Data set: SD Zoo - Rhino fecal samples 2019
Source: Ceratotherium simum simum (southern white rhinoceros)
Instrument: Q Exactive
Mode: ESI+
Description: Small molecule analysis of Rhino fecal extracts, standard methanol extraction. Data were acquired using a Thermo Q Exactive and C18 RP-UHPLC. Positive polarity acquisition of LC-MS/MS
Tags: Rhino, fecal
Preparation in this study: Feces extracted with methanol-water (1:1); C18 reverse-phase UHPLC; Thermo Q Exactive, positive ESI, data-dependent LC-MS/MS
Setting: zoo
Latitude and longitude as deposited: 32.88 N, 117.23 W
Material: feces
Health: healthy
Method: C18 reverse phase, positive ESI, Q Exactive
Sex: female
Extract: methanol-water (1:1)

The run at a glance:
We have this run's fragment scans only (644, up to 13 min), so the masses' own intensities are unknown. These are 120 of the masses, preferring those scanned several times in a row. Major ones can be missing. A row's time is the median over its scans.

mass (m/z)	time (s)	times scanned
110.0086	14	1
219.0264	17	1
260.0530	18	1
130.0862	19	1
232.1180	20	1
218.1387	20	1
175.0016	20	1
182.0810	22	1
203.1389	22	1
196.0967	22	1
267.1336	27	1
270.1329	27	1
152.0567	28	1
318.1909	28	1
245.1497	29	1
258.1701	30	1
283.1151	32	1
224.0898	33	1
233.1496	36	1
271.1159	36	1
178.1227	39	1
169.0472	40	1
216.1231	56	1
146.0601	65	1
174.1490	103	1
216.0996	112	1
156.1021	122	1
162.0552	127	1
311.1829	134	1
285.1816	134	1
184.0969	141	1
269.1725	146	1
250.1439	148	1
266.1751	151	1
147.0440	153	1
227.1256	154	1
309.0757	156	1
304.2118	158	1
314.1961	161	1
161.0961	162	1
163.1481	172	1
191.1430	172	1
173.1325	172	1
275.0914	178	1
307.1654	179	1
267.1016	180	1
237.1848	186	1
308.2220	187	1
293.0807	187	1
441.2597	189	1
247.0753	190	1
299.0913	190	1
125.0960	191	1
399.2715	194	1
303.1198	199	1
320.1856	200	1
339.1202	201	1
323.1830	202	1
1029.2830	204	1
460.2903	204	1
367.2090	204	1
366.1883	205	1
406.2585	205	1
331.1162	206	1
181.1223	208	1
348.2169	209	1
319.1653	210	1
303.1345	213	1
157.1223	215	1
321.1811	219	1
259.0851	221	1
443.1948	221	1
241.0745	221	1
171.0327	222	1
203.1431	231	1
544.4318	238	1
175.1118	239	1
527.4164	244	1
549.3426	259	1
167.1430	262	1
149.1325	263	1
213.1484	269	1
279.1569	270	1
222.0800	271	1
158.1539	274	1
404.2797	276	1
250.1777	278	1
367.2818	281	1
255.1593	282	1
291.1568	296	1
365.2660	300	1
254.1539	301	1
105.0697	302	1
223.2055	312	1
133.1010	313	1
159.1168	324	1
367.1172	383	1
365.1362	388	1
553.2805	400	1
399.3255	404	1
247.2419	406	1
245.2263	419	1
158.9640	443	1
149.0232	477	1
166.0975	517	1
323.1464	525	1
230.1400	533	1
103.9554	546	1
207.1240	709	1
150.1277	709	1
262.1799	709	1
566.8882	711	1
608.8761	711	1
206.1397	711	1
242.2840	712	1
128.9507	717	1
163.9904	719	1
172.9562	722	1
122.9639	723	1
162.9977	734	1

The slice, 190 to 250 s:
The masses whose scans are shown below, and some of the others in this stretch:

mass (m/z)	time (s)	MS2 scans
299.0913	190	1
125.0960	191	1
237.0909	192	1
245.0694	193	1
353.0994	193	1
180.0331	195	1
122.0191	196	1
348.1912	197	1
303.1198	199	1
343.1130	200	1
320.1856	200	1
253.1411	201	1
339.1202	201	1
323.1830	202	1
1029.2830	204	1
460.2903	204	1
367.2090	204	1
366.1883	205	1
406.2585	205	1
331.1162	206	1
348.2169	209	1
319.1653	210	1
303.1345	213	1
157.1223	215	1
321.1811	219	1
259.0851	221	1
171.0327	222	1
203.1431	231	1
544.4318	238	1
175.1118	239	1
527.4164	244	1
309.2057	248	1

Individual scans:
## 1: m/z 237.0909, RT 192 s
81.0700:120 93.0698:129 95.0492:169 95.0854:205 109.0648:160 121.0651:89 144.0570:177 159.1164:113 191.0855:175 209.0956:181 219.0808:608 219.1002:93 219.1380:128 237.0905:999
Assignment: Composition C16H13O2+; not identified further. This scan alone may not settle the call.
Peak formulas, by exact mass:
m/z 237.0905 C16H13O2+ (precursor)
m/z 219.0808 C16H11O+ (loss of H2O)
m/z 209.0956 C15H13O+ (loss of CO)
m/z 191.0855 C15H11+ (loss of CH2O2)
m/z 144.0570 C10H8O+•
m/z 121.0651 C8H9O+
m/z 95.0492 C6H7O+

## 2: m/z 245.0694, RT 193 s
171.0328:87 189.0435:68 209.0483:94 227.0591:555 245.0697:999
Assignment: Reads as metal adduct ion.

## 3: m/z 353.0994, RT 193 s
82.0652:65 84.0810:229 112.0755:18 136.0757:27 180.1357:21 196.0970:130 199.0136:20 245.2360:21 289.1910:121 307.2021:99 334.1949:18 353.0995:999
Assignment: By mass alone: 136.0757 C8H10NO+, 112.0755 C6H10NO+, 84.0810 C5H10N+, 82.0652 C5H8N+. Possible markers: 84.0810 (lysine or pipecolate immonium). No confident formula. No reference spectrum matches.

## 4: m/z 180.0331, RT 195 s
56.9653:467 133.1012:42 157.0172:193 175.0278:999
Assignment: Reads as calcium adduct ion (CaC7H10NO2+).

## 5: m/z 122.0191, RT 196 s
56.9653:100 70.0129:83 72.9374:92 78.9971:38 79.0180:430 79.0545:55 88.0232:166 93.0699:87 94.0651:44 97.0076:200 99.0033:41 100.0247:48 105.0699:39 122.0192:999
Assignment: No confident formula. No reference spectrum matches.

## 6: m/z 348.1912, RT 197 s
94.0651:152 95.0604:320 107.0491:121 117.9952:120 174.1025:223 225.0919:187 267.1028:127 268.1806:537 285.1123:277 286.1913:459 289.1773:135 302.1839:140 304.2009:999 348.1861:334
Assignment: Losses from the precursor: CO2 to 304.2009. By mass alone: 174.1025 C10H12N3+, 107.0491 C7H7O+, 95.0604 C5H7N2+, 94.0651 C6H8N+. No confident formula. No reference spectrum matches.

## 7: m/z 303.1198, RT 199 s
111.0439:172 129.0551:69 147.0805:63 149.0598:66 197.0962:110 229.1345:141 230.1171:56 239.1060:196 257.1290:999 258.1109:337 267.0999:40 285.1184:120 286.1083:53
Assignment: By mass alone: 129.0551 C6H9O3+, 111.0439 C6H7O2+. No confident formula. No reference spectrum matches.

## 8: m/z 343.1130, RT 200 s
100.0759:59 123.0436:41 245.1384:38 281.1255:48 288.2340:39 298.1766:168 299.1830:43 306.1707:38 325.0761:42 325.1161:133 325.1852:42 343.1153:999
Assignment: By mass alone: 123.0436 C7H7O2+, 100.0759 C5H10NO+. No confident formula. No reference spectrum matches.

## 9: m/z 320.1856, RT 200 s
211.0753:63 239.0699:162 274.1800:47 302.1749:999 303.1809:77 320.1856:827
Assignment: Ion C18H26NO4+, likely [M+H]+ of C18H25NO4; structure open.
Peak formulas, by exact mass:
m/z 320.1856 C18H26NO4+ (precursor)
m/z 302.1749 C18H24NO3+ (loss of H2O)
m/z 274.1800 C17H24NO2+ (loss of CH2O2)

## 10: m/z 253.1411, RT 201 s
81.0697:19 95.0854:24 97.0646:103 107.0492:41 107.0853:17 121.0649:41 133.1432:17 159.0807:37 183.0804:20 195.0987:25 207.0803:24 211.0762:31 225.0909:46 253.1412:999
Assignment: Ion formula probably C12H22NaO4+. The call may need more than this one scan.
Peak formulas, by exact mass:
m/z 253.1412 C12H22NaO4+ (precursor)
m/z 195.0987 C9H16NaO3+ (loss of C3H6O)
m/z 121.0649 C8H9O+
m/z 107.0853 C8H11+
m/z 107.0492 C7H7O+
m/z 97.0646 C6H9O+
m/z 95.0854 C7H11+
m/z 81.0697 C6H9+

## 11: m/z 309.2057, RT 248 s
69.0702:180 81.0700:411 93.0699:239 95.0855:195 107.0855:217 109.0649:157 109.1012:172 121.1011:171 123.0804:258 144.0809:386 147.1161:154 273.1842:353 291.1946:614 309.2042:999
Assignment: Losses from the precursor: H2O to 291.1946, 2 H2O to 273.1842. By mass alone: 144.0809 C10H10N+, 123.0804 C8H11O+, 121.1011 C9H13+, 109.1012 C8H13+, 109.0649 C7H9O+, 107.0855 C8H11+, 95.0855 C7H11+, 93.0699 C7H9+, 81.0700 C6H9+, 69.0702 C5H9+. No confident formula. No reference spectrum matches.

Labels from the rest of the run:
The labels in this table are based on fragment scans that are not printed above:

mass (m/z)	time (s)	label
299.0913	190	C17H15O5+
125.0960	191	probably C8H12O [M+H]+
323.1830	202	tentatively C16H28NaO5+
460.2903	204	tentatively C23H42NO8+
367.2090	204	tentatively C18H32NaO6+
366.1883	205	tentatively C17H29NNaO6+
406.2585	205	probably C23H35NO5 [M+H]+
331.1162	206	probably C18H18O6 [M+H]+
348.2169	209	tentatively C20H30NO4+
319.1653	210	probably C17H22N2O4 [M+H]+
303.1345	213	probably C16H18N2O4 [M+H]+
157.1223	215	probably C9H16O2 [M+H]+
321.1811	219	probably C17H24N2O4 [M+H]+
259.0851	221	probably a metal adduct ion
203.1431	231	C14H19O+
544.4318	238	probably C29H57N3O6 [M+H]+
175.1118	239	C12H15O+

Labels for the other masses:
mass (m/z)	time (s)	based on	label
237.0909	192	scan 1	probably C16H13O2+
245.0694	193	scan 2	probably a metal adduct ion
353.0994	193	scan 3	unknown
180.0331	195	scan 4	probably a calcium adduct ion
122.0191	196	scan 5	unknown
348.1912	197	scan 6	unknown
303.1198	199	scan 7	unknown
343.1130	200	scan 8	unknown
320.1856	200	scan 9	probably C18H25NO4 [M+H]+
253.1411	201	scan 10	tentatively C12H22NaO4+
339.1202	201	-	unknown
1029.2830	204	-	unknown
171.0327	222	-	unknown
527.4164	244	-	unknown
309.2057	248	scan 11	unknown